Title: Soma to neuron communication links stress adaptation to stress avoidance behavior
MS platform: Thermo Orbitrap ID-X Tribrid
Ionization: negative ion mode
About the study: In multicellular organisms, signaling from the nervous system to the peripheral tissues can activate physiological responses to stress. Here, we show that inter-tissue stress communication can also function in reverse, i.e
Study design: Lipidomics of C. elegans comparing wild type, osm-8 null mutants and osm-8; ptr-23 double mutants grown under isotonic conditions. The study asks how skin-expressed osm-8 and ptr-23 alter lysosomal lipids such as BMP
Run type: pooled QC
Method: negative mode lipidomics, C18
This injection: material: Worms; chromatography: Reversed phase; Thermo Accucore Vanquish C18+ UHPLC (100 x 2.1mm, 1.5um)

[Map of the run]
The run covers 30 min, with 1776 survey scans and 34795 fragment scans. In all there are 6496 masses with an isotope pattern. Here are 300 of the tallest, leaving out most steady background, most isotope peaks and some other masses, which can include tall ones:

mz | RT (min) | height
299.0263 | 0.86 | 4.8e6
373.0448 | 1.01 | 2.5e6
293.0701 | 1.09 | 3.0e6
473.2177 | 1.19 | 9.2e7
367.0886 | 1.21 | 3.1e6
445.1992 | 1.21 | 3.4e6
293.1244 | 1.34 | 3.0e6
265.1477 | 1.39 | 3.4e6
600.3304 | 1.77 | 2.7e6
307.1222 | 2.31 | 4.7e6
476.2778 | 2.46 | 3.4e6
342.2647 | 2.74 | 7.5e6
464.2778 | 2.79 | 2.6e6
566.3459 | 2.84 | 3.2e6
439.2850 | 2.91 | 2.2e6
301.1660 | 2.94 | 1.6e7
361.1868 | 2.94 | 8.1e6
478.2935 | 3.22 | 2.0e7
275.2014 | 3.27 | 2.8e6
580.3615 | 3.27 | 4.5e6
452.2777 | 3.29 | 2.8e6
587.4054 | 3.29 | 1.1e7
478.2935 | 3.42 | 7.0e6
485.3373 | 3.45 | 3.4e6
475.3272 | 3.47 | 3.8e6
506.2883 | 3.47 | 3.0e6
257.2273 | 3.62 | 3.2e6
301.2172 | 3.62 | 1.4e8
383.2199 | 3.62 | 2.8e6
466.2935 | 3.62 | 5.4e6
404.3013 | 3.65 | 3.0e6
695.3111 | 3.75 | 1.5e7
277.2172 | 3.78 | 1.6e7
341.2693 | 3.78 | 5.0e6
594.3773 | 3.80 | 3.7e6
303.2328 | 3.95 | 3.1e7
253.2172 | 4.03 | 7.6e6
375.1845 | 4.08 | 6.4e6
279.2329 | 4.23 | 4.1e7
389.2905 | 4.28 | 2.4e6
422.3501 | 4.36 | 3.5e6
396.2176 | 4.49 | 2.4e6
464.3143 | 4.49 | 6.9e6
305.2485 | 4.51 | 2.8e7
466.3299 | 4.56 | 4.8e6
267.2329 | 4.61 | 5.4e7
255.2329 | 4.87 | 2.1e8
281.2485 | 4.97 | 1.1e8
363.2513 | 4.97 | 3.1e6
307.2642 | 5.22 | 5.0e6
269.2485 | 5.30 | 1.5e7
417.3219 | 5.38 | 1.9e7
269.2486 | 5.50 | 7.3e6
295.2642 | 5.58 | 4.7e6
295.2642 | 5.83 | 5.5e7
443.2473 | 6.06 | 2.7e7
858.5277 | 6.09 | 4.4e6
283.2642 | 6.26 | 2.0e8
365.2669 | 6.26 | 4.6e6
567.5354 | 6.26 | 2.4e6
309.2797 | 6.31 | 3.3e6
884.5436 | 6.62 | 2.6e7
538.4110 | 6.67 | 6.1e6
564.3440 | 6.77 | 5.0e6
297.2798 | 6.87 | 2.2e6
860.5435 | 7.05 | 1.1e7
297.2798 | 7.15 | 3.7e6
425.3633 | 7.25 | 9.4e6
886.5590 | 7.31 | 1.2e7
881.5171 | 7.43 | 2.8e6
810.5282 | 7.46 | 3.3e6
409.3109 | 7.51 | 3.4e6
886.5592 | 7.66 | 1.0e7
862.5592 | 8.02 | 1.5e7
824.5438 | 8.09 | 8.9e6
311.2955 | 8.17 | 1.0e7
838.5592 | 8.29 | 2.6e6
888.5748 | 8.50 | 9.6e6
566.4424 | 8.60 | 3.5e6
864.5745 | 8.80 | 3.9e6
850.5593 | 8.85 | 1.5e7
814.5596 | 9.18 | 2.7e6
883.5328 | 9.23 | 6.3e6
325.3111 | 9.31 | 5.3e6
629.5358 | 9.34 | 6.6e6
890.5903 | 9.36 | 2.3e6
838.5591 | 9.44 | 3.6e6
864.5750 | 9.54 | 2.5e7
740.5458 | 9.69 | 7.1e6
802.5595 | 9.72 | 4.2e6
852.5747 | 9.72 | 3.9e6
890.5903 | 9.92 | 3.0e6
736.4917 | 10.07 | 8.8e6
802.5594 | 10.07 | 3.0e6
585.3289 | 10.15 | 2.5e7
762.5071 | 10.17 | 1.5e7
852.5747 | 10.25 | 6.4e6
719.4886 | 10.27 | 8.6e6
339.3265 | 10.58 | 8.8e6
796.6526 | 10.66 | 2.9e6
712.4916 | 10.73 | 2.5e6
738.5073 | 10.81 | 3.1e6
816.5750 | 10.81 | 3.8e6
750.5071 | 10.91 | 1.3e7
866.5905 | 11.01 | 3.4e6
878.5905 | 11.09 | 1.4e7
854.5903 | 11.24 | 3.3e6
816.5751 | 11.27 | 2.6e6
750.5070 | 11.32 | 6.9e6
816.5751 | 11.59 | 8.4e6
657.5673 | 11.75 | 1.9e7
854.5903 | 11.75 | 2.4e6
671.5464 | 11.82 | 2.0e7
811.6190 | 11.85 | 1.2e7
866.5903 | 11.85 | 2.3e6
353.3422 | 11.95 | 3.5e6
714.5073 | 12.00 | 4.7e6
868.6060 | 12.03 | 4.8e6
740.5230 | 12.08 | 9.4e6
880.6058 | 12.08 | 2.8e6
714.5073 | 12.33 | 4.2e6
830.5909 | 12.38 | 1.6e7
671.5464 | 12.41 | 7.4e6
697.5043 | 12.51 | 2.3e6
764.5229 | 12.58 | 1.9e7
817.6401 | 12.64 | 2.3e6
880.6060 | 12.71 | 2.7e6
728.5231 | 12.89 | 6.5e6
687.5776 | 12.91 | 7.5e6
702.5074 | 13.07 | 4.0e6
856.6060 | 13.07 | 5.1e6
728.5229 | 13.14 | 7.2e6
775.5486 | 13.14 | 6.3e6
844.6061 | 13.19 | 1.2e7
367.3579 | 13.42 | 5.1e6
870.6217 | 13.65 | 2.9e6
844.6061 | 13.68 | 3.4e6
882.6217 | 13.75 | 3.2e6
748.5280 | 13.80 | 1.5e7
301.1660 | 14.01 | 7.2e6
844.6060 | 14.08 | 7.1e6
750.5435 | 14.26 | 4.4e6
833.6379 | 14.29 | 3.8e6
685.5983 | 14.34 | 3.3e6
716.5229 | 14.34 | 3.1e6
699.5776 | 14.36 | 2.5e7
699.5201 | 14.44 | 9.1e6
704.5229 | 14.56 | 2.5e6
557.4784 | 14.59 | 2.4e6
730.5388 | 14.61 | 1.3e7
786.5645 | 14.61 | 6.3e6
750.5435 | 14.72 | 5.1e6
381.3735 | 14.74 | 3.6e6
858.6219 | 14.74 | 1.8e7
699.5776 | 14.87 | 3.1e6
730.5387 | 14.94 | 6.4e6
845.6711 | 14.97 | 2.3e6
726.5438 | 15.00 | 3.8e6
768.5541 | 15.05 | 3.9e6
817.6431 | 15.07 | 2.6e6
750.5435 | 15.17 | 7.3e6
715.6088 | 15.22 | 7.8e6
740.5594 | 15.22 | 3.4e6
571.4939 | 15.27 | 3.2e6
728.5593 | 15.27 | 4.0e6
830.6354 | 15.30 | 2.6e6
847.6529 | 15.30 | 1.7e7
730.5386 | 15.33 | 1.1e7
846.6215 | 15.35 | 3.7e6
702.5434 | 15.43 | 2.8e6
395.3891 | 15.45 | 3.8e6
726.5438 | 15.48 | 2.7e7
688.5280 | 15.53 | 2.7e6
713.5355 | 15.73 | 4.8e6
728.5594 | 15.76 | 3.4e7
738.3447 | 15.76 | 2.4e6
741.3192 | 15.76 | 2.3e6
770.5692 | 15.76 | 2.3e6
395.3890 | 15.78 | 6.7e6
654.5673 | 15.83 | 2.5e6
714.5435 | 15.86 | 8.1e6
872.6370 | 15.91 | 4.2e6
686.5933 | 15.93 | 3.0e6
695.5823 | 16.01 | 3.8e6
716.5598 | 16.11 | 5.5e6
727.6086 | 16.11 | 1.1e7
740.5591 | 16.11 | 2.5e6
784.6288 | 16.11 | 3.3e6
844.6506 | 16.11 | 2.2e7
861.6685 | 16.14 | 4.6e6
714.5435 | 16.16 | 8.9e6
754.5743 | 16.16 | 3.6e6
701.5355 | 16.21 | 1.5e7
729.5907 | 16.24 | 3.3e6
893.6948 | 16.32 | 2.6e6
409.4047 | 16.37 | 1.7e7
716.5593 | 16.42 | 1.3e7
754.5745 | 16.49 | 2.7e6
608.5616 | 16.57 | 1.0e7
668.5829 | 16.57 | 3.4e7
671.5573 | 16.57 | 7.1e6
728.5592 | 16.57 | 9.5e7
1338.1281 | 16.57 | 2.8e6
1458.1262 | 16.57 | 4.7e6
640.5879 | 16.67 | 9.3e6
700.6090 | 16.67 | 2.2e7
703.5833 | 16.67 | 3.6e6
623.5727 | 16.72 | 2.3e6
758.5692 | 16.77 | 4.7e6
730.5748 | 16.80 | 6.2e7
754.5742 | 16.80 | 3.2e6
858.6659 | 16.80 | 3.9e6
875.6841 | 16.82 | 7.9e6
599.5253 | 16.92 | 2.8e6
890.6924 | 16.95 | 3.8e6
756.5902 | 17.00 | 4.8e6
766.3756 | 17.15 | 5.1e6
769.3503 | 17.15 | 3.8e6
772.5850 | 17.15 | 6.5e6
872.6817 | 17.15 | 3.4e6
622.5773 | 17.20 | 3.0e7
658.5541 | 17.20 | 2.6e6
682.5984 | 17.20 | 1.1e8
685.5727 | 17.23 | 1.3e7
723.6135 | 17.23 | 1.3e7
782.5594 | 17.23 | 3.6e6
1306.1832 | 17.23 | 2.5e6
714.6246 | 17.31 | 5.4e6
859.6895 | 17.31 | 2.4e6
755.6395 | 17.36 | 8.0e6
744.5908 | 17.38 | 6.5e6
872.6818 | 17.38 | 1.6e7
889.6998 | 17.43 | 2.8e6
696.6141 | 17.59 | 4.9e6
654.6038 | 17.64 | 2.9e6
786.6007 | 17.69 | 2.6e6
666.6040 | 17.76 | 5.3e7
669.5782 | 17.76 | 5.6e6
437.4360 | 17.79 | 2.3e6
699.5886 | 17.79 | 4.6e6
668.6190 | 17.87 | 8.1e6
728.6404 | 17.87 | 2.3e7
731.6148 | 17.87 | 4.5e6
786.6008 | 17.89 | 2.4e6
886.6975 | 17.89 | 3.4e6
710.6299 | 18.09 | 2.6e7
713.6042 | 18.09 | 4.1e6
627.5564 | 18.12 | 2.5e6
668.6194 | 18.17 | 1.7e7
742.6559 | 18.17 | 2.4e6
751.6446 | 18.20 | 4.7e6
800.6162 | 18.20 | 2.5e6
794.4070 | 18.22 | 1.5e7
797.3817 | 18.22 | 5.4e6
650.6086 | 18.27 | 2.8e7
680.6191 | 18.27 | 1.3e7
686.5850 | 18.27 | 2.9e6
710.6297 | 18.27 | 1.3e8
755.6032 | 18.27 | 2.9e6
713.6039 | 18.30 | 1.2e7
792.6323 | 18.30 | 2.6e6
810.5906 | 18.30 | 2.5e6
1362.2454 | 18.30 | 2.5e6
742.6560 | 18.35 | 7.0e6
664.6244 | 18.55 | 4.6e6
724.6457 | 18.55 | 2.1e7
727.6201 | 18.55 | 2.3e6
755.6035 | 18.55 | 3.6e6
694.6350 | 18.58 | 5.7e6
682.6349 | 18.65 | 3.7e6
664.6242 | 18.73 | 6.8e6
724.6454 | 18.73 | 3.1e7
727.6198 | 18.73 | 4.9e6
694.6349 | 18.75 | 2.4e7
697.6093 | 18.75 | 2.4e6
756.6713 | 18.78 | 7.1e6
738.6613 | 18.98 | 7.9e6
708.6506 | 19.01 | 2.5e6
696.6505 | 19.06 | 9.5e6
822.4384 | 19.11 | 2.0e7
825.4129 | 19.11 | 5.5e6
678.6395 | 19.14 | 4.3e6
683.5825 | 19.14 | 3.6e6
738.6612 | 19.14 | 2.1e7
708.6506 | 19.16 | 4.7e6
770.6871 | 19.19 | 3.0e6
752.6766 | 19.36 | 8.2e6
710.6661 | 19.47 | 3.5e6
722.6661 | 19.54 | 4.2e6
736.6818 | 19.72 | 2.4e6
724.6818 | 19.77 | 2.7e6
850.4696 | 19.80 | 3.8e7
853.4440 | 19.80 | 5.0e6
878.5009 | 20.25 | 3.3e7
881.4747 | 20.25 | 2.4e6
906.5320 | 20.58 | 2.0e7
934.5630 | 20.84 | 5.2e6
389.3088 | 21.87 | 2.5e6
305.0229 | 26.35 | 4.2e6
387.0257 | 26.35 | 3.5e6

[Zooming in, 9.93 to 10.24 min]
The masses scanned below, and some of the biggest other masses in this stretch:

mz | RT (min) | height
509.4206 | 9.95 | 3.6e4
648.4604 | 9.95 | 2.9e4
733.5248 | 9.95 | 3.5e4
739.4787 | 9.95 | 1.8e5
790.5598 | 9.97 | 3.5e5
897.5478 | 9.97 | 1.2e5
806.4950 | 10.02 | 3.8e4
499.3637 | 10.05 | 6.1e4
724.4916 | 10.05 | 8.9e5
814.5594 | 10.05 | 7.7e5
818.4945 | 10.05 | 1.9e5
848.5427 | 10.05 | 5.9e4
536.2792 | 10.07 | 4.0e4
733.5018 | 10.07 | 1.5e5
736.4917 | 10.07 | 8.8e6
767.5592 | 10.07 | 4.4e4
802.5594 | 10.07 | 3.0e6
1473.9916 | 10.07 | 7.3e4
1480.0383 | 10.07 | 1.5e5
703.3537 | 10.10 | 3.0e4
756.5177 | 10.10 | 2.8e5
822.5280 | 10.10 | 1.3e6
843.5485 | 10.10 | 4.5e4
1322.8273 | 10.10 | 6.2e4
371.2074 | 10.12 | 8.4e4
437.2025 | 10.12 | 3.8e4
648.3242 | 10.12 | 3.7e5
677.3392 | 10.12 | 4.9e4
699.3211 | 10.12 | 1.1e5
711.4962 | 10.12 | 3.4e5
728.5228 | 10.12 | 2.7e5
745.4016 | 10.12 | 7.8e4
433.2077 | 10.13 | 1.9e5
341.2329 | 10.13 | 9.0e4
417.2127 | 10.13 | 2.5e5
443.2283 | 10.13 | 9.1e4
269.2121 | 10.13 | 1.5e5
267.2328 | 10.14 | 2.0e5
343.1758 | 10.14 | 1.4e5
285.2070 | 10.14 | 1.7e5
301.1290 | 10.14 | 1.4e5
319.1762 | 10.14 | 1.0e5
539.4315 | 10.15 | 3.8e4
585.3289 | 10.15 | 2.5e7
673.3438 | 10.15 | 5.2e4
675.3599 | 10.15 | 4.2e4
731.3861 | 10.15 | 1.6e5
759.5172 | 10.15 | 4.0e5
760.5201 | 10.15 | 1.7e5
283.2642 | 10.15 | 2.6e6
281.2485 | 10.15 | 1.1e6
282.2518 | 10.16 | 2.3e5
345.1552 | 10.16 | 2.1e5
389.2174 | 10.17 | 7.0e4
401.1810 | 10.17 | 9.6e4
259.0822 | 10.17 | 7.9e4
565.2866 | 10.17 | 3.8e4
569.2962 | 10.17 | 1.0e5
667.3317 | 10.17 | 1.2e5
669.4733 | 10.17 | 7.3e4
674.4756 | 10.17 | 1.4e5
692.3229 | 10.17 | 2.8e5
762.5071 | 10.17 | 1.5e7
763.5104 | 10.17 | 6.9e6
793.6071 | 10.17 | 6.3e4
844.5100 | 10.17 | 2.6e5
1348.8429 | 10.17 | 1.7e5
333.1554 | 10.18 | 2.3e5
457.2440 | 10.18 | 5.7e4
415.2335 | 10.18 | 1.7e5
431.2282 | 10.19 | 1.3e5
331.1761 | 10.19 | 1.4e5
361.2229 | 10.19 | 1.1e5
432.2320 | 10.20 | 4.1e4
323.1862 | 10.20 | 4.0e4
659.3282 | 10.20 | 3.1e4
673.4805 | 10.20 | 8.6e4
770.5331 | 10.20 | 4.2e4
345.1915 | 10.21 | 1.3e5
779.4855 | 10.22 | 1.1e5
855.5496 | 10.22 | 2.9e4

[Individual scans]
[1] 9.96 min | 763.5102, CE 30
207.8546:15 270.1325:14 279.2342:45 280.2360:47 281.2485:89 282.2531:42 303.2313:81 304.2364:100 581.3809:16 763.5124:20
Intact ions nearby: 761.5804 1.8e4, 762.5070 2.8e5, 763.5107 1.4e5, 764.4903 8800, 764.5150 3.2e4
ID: Ion formula C43H73NO8P-; adduct and structure open. What was isolated is the M+1 isotope of that ion.

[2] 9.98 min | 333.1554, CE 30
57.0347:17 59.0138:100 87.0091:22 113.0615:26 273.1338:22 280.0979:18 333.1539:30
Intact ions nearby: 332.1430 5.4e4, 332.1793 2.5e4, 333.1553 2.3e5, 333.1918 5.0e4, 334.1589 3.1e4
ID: Ion formula C15H25O8-; adduct and structure open. (p = 0.98).
Assigned peaks: 57.0347 = C3H5O-; 59.0138 = C2H3O2-; 87.0091 = C3H3O3-; 113.0615 = C6H9O2-; 273.1338 = C13H21O6- (C2H4O2 lost); 333.1539 = C15H25O8- precursor

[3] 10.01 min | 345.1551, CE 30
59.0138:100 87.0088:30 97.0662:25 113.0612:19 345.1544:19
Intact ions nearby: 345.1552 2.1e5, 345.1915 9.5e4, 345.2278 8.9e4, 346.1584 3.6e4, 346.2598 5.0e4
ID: Ion formula C16H25O8-; adduct and structure open. (p = 0.98).
Assigned peaks: 59.0138 = C2H3O2-; 87.0088 = C3H3O3-; 97.0662 = C6H9O-; 113.0612 = C6H9O2-; 345.1544 = C16H25O8- precursor

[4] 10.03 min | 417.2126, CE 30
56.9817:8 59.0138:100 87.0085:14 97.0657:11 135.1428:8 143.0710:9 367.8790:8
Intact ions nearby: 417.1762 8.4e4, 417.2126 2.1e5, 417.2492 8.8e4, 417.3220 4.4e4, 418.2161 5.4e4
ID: Ion formula C20H33O9-; adduct and structure open. (p = 0.97).
Assigned peaks: 59.0138 = C2H3O2-; 87.0085 = C3H3O3-; 97.0657 = C6H9O-; 143.0710 = C7H11O3-

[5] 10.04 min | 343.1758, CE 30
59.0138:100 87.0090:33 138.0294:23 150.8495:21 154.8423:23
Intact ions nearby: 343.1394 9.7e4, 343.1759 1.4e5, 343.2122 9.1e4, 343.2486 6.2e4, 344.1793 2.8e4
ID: Ion formula C17H27O7-; adduct and structure open. (p = 0.96).
Assigned peaks: 59.0138 = C2H3O2-; 87.0090 = C3H3O3-

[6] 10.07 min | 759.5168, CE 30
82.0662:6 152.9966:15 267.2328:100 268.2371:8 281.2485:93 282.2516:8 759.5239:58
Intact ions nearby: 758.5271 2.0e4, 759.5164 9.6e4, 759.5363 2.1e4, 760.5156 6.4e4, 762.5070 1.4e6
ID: [M-H]- of PG 17:1_18:1, C41H77O10P (rule-based lipid annotation).
Assigned peaks: 152.9966 = C3H6O5P-; 267.2328 = C17H31O2-; 281.2485 = C18H33O2-; 759.5239 = C41H76O10P- precursor

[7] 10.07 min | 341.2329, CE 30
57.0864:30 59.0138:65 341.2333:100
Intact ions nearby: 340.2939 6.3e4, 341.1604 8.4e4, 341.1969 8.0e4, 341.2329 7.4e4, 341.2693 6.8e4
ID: Ion formula C19H33O5-; adduct and structure open. A better scan would help confirm this. (p = 0.97) The spectrum may be mixed.
Assigned peaks: 59.0138 = C2H3O2-; 341.2333 = C19H33O5- precursor

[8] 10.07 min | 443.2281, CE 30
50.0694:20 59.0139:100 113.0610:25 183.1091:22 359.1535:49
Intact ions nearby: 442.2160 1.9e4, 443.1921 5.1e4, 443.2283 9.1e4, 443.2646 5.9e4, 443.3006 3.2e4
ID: Tentative composition C22H35O9-. This ion alone may not settle the call. (p = 0.86) The spectrum may be mixed.
Assigned peaks: 59.0139 = C2H3O2-; 113.0610 = C6H9O2-

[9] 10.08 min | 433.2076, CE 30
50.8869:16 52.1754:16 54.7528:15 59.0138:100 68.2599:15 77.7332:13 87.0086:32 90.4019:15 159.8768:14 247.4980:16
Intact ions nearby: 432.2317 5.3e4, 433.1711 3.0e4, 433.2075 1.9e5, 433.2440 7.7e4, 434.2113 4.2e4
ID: Ion formula C20H33O10-; adduct and structure open. (p = 0.93).
Assigned peaks: 59.0138 = C2H3O2-; 87.0086 = C3H3O3-

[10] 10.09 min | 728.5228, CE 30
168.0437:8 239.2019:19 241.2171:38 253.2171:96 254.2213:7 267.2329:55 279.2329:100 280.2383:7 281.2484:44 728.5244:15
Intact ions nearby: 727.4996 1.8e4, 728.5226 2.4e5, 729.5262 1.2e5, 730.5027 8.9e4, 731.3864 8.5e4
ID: Likely formula C40H76NO8P ([M-H]-, ion C40H75NO8P-). (p = 0.99). Class: Glycerophospholipids.
Assigned peaks: 168.0437 = C4H11NO4P-; 239.2019 = C15H27O2-; 241.2171 = C15H29O2-; 253.2171 = C16H29O2-; 267.2329 = C17H31O2-; 279.2329 = C18H31O2-; 281.2484 = C18H33O2-; 728.5244 = C40H75NO8P- precursor

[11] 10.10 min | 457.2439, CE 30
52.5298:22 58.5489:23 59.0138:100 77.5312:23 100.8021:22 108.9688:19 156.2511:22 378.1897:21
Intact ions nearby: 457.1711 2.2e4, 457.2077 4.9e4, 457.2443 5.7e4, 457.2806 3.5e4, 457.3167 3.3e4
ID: Tentative composition C23H37O9-. A better scan would help confirm this. Some main peaks are unassigned, so the spectrum may be mixed. The spectrum may be mixed.

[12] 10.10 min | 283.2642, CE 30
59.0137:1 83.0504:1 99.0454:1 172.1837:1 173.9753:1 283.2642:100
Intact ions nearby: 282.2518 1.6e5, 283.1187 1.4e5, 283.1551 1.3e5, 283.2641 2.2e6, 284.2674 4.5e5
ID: Ion formula C18H35O2-; adduct and structure open. Possibly formed in the source. (p = 0.98).
Assigned peaks: 59.0137 = C2H3O2-; 83.0504 = C5H7O-; 99.0454 = C5H7O2-; 283.2642 = C18H35O2- precursor

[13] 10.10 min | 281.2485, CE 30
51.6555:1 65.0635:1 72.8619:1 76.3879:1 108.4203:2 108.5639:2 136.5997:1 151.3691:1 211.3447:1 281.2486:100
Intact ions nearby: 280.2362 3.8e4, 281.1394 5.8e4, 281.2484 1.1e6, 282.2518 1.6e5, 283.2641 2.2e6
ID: Ion formula C18H33O2-; adduct and structure open. A better scan would help confirm this.

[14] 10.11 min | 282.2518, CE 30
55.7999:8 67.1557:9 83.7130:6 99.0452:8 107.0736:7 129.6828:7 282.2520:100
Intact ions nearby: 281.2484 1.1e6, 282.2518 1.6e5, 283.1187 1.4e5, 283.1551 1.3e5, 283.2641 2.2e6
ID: Tentative composition C18H33O2-. What was isolated is the M+1 isotope of that ion.

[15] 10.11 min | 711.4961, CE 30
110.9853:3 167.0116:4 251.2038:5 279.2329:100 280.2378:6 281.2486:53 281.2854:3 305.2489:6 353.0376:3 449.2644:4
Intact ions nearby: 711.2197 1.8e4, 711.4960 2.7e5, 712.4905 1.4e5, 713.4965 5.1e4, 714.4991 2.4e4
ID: Likely formula C40H73O8P ([M-H]-, ion C40H72O8P-). (p = 0.98). Class: Glycerophospholipids.
Assigned peaks: 279.2329 = C18H31O2-; 281.2486 = C18H33O2-; 305.2489 = C20H33O2-
Ranked candidates for C40H73O8P [M-H]-: CCCCCC=CCC=CCCCCCCCC(=O)OCC(COP(=O)(O)OC)OC(=O)CCCCCCCC=CCCCCCCCC (in silico) (10%); CCCCCC=CCC=CCCCCCCCCCC(=O)OC(COC(=O)CCCCCCCC=CCCCCCC)COP(=O)(O)OC (4%); CCCCCC=CCC=CCCCCCCCC(=O)OC(COC(=O)CCCCCCCC=CCCCCCCC)COP(=O)(O)OCC (3%); none of these (83%)

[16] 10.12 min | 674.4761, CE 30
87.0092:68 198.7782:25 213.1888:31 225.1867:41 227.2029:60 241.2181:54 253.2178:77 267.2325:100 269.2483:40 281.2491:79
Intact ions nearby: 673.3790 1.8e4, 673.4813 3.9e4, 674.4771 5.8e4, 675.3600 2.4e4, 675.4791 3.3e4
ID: Likely formula C36H70NO8P ([M-H]-, ion C36H69NO8P-). (p = 0.96). Class: Glycerophospholipids.
Assigned peaks: 87.0092 = C3H3O3-; 225.1867 = C14H25O2-; 241.2181 = C15H29O2-; 253.2178 = C16H29O2-; 267.2325 = C17H31O2-; 269.2483 = C17H33O2-; 281.2491 = C18H33O2-

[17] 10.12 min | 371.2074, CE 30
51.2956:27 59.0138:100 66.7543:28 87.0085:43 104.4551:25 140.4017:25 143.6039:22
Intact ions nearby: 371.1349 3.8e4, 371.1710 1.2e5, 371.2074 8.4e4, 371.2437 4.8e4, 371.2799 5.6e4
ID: Tentative composition C19H31O7-. (p = 0.67) The spectrum may be mixed.
Assigned peaks: 59.0138 = C2H3O2-; 87.0085 = C3H3O3-

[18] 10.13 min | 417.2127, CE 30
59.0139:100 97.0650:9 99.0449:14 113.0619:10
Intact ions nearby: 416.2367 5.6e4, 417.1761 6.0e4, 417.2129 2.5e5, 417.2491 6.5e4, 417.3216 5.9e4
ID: Ion formula C20H33O9-; adduct and structure open. (p = 0.98).
Assigned peaks: 59.0139 = C2H3O2-; 97.0650 = C6H9O-; 99.0449 = C5H7O2-

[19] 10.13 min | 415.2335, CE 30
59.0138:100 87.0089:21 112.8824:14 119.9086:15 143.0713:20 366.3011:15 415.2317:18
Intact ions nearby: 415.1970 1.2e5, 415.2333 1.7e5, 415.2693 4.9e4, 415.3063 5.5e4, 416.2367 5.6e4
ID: Ion formula C21H35O8-; adduct and structure open. (p = 0.98).
Assigned peaks: 59.0138 = C2H3O2-; 87.0089 = C3H3O3-; 143.0713 = C7H11O3-; 415.2317 = C21H35O8- precursor

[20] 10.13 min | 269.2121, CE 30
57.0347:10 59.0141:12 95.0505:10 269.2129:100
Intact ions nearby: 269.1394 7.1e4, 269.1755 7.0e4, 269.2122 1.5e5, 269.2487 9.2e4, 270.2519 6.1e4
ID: Ion formula C16H29O3-; adduct and structure open. (p = 0.96).
Assigned peaks: 57.0347 = C3H5O-; 59.0141 = C2H3O2-; 95.0505 = C6H7O-; 269.2129 = C16H29O3- precursor

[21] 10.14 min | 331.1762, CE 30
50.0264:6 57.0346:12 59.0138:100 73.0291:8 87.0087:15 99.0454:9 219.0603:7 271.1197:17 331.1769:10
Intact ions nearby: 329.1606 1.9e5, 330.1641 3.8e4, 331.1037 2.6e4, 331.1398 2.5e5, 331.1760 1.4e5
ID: Ion formula C16H27O7-; adduct and structure open. (p = 0.98).
Assigned peaks: 57.0346 = C3H5O-; 59.0138 = C2H3O2-; 73.0291 = C3H5O2-; 87.0087 = C3H3O3-; 99.0454 = C5H7O2-; 271.1197 = C13H19O6- (C3H8O lost); 331.1769 = C16H27O7- precursor

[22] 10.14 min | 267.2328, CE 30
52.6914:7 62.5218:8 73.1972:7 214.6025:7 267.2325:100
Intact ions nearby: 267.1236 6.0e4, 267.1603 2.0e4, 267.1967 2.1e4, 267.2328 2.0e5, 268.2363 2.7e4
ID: Ion formula C17H31O2-; adduct and structure open. A better scan would help confirm this.

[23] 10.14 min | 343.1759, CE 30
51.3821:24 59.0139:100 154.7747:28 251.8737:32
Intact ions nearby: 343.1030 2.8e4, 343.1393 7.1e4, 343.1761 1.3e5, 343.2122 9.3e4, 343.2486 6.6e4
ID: Ion formula C17H27O7-; adduct and structure open. A better scan would help confirm this. (p = 0.94) The spectrum may be mixed.
Assigned peaks: 59.0139 = C2H3O2-

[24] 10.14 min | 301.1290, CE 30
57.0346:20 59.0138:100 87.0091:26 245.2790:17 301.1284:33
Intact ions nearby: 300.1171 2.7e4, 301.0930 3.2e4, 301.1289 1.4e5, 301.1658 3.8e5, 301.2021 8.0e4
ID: Ion formula C14H21O7-; adduct and structure open. (p = 0.98).
Assigned peaks: 57.0346 = C3H5O-; 59.0138 = C2H3O2-; 87.0091 = C3H3O3-; 301.1284 = C14H21O7- precursor

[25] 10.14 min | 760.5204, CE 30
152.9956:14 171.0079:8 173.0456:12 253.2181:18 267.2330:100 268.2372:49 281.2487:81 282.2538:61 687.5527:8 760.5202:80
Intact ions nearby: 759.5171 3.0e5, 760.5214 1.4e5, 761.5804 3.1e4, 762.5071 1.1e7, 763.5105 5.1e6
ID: Tentative composition C41H76O10P-.

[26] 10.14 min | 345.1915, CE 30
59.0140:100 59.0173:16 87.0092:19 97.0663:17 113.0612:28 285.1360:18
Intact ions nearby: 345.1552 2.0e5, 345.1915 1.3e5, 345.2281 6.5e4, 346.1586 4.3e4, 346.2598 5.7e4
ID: Ion formula C17H29O7-; adduct and structure open. (p = 0.97).
Assigned peaks: 59.0140 = C2H3O2-; 87.0092 = C3H3O3-; 97.0663 = C6H9O-; 113.0612 = C6H9O2-

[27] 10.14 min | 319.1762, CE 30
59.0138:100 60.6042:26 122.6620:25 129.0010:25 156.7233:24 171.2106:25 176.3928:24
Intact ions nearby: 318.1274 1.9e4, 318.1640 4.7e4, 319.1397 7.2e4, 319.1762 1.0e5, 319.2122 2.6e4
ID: Ion formula C15H27O7-; adduct and structure open. A better scan would help confirm this. Some main peaks are unassigned, so the spectrum may be mixed. The spectrum may be mixed.

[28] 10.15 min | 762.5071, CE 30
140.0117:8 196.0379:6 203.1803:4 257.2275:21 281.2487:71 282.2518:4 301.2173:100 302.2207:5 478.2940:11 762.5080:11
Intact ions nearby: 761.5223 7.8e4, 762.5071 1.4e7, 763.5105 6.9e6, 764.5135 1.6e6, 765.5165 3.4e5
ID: PE 18:1_20:5, C43H74NO8P, [M-H]-; phosphatidylethanolamine by its class-specific fragments.
Assigned peaks: 140.0117 = C2H7NO4P-; 196.0379 = C5H11NO5P-; 203.1803 = C15H23-; 257.2275 = C19H29-; 281.2487 = C18H33O2-; 301.2173 = C20H29O2-; 478.2940 = C23H45NO7P-; 762.5080 = C43H73NO8P- precursor

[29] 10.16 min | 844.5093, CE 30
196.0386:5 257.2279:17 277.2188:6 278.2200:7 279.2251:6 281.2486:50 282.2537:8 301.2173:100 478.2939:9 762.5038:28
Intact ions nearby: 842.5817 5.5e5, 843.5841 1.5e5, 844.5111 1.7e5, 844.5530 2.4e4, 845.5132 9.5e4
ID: Comes out with scan 28, and the two masses fit one molecule, C43H74NO8P, as [M-H]- there and [M-H+CH3COONa]- here. That would make the ion C45H76NNaO10P-.
Assigned peaks: 257.2279 = C19H29-; 281.2486 = C18H33O2-; 301.2173 = C20H29O2-; 762.5038 = C41H74NNaO8P- (C4H2O2 lost)

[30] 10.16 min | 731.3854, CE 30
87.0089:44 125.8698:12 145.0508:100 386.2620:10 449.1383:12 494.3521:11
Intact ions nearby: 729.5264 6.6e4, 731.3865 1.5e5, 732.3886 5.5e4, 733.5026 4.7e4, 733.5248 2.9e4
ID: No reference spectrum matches. No confident formula.

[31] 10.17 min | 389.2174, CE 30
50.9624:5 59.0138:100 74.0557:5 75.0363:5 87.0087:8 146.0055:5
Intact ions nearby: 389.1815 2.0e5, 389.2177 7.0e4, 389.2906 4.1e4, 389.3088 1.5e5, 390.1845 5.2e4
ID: Tentative composition C19H33O8-. (p = 0.66) The spectrum may be mixed.
Assigned peaks: 59.0138 = C2H3O2-; 87.0087 = C3H3O3-

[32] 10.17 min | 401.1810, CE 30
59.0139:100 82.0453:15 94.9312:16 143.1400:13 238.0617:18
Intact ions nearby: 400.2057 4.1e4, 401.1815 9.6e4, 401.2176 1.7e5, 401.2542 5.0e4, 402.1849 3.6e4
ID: Ion formula C19H29O9-; adduct and structure open. A better scan would help confirm this. (p = 0.94) The spectrum may be mixed.
Assigned peaks: 59.0139 = C2H3O2-

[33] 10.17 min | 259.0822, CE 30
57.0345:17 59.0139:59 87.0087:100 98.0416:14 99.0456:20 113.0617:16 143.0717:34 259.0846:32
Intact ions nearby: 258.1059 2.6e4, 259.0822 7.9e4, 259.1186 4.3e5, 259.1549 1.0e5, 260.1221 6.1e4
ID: Ion formula C11H15O7-; adduct and structure open. (p = 0.99).
Assigned peaks: 57.0345 = C3H5O-; 59.0139 = C2H3O2-; 87.0087 = C3H3O3-; 99.0456 = C5H7O2-; 113.0617 = C6H9O2-; 143.0717 = C7H11O3-; 259.0846 = C11H15O7- precursor

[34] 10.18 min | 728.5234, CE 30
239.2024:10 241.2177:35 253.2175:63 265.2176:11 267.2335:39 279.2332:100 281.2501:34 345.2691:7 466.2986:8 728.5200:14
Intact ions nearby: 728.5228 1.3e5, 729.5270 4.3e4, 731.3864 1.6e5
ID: Likely formula C40H76NO8P ([M-H]-, ion C40H75NO8P-). (p = 0.99). Class: Glycerophospholipids.
Assigned peaks: 239.2024 = C15H27O2-; 241.2177 = C15H29O2-; 253.2175 = C16H29O2-; 265.2176 = C17H29O2-; 267.2335 = C17H31O2-; 279.2332 = C18H31O2-; 728.5200 = C40H75NO8P- precursor

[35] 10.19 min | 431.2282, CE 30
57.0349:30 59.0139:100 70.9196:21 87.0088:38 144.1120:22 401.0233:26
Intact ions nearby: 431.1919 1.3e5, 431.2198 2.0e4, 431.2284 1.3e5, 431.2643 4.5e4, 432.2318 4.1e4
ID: Ion formula C21H35O9-; adduct and structure open. (p = 1.00).
Assigned peaks: 57.0349 = C3H5O-; 59.0139 = C2H3O2-; 87.0088 = C3H3O3-

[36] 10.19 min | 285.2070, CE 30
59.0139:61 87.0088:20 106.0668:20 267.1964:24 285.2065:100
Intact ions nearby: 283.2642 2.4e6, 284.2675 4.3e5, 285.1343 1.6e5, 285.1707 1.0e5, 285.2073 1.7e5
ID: Ion formula C16H29O4-; adduct and structure open. (p = 1.00).
Assigned peaks: 59.0139 = C2H3O2-; 87.0088 = C3H3O3-; 267.1964 = C16H27O3- (H2O lost); 285.2065 = C16H29O4- precursor

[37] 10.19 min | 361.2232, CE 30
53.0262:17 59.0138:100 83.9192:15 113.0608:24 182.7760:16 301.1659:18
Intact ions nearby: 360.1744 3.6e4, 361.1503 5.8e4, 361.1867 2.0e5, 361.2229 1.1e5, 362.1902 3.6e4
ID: Ion formula C18H33O7-; adduct and structure open. (p = 0.98).
Assigned peaks: 59.0138 = C2H3O2-; 113.0608 = C6H9O2-; 301.1659 = C15H25O6- (C3H8O lost)

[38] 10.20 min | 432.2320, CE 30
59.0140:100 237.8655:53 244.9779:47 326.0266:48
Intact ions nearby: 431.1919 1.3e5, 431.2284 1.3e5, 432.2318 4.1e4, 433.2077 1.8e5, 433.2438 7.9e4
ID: Ion formula C21H35O9-; adduct and structure open. What was isolated is the M+1 isotope of that ion.

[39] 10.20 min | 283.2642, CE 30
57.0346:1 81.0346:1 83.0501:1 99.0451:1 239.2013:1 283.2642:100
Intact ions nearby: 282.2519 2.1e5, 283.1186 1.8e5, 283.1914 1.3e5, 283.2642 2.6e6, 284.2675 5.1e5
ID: Ion formula C18H35O2-; adduct and structure open. (p = 1.00). Class: Fatty Acyls. Possibly formed in the source.
Assigned peaks: 57.0346 = C3H5O-; 81.0346 = C5H5O-; 83.0501 = C5H7O-; 99.0451 = C5H7O2-; 239.2013 = C15H27O2- (C3H8 lost); 283.2642 = C18H35O2- precursor

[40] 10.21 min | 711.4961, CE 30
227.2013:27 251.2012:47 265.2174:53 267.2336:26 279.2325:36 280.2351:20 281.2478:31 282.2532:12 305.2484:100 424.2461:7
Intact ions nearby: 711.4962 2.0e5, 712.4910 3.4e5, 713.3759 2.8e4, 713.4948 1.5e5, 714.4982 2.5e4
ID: Likely formula C40H73O8P ([M-H]-, ion C40H72O8P-). (p = 0.94). Class: Glycerophospholipids.
Assigned peaks: 227.2013 = C14H27O2-; 251.2012 = C16H27O2-; 265.2174 = C17H29O2-; 267.2336 = C17H31O2-; 279.2325 = C18H31O2-; 281.2478 = C18H33O2-; 305.2484 = C20H33O2-

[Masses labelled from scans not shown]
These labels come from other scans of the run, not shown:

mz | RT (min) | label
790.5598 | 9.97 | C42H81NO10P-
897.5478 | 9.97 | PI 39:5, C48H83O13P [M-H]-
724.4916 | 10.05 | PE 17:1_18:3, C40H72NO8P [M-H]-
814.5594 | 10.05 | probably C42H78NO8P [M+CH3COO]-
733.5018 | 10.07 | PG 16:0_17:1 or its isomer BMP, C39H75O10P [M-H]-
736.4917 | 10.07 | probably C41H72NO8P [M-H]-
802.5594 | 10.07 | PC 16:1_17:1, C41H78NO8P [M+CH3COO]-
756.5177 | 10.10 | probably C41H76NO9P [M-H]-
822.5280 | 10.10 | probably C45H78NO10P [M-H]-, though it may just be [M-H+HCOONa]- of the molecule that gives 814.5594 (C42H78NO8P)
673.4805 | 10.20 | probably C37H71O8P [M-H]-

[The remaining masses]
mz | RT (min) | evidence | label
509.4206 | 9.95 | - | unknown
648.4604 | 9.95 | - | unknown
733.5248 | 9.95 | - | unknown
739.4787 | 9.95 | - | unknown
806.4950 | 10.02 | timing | probably [M-H+CH3COONa]- of the molecule that gives 724.4916 (PE 17:1_18:3)
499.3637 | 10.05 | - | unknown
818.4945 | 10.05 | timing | probably [M-H+CH3COONa]- of the molecule that gives 736.4917 (C41H72NO8P)
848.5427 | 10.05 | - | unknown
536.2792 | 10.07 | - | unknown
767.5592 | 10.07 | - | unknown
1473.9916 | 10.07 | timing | probably [2M-H]- of the molecule that gives 736.4917 (C41H72NO8P)
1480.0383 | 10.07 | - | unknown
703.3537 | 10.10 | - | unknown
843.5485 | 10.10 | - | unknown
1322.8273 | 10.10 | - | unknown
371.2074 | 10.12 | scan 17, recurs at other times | tentatively C19H31O7- (the spectrum may be mixed) (perhaps background, or a peak's tail)
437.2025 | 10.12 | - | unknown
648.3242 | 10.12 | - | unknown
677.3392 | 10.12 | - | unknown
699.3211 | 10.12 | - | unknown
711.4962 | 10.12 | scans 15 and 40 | probably C40H73O8P [M-H]-
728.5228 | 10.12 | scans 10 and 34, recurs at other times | probably C40H76NO8P [M-H]- (perhaps background, or a peak's tail)
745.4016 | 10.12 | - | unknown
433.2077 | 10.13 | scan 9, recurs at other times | C20H33O10- (perhaps background, or a peak's tail)
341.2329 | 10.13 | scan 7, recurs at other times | probably C19H33O5- (the spectrum may be mixed) (perhaps background, or a peak's tail)
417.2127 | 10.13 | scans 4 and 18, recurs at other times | C20H33O9- (perhaps background, or a peak's tail)
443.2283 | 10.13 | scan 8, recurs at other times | tentatively C22H35O9- (the spectrum may be mixed) (perhaps background, or a peak's tail)
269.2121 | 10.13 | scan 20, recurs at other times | C16H29O3- (perhaps background, or a peak's tail)
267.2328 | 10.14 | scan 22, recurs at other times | probably C17H31O2- (perhaps background, or a peak's tail)
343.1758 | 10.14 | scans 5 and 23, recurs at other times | C17H27O7- (perhaps background, or a peak's tail)
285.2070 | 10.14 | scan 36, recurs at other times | C16H29O4- (perhaps background, or a peak's tail)
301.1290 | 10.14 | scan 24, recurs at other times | C14H21O7- (perhaps background, or a peak's tail)
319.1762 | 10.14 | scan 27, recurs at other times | probably C15H27O7- (the spectrum may be mixed) (perhaps background, or a peak's tail)
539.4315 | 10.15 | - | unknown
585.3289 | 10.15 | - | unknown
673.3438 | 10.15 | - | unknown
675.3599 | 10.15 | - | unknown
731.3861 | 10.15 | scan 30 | unknown
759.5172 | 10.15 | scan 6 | PG 17:1_18:1 or its isomer BMP, C41H77O10P [M-H]-
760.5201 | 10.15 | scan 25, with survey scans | probably an isotope peak of 759.5172
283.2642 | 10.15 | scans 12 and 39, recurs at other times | C18H35O2- (perhaps background, or a peak's tail)
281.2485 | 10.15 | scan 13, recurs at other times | probably C18H33O2- (perhaps background, or a peak's tail)
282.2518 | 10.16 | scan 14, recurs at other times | perhaps an isotope peak of C18H33O2- (perhaps background, or a peak's tail)
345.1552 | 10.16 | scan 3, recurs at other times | C16H25O8- (perhaps background, or a peak's tail)
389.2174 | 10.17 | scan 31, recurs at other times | tentatively C19H33O8- (the spectrum may be mixed) (perhaps background, or a peak's tail)
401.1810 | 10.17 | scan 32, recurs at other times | probably C19H29O9- (the spectrum may be mixed) (perhaps background, or a peak's tail)
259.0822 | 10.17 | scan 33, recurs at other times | C11H15O7- (perhaps background, or a peak's tail)
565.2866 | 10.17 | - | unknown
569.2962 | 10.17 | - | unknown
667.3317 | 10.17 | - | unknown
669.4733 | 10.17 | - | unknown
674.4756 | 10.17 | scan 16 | probably C36H70NO8P [M-H]-
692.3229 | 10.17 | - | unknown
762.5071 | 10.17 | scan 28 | PE 18:1_20:5, C43H74NO8P [M-H]-
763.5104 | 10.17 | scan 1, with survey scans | probably an isotope peak of 762.5071
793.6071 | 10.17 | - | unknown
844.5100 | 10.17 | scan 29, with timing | probably [M-H+CH3COONa]- of the molecule that gives 762.5071 (PE 18:1_20:5)
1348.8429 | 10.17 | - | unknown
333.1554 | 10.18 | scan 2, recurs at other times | C15H25O8- (perhaps background, or a peak's tail)
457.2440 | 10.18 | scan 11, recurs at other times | tentatively C23H37O9- (the spectrum may be mixed) (perhaps background, or a peak's tail)
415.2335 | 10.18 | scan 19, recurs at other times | C21H35O8- (perhaps background, or a peak's tail)
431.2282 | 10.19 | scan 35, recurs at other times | C21H35O9- (perhaps background, or a peak's tail)
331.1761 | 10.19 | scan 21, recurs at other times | C16H27O7- (perhaps background, or a peak's tail)
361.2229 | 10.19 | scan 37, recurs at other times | C18H33O7- (perhaps background, or a peak's tail)
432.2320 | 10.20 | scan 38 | perhaps an isotope peak of C21H35O9-
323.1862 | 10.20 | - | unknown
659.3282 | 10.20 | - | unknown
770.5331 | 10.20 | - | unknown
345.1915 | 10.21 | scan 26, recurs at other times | C17H29O7- (perhaps background, or a peak's tail)
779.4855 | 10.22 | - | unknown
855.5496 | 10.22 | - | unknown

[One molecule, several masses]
- At 10.05 min, 2 masses probably come from one molecule, PE 17:1_18:3 (C40H72NO8P): 724.4916 [M-H]- and 806.4950 [M-H+CH3COONa]-.
- At 10.07 min, 3 masses probably come from one molecule, C41H72NO8P: 736.4917 [M-H]-, 818.4945 [M-H+CH3COONa]- and 1473.9916 [2M-H]-.
- At 10.17 min, 2 masses probably come from one molecule, PE 18:1_20:5 (C43H74NO8P): 762.5071 [M-H]- and 844.5100 [M-H+CH3COONa]-.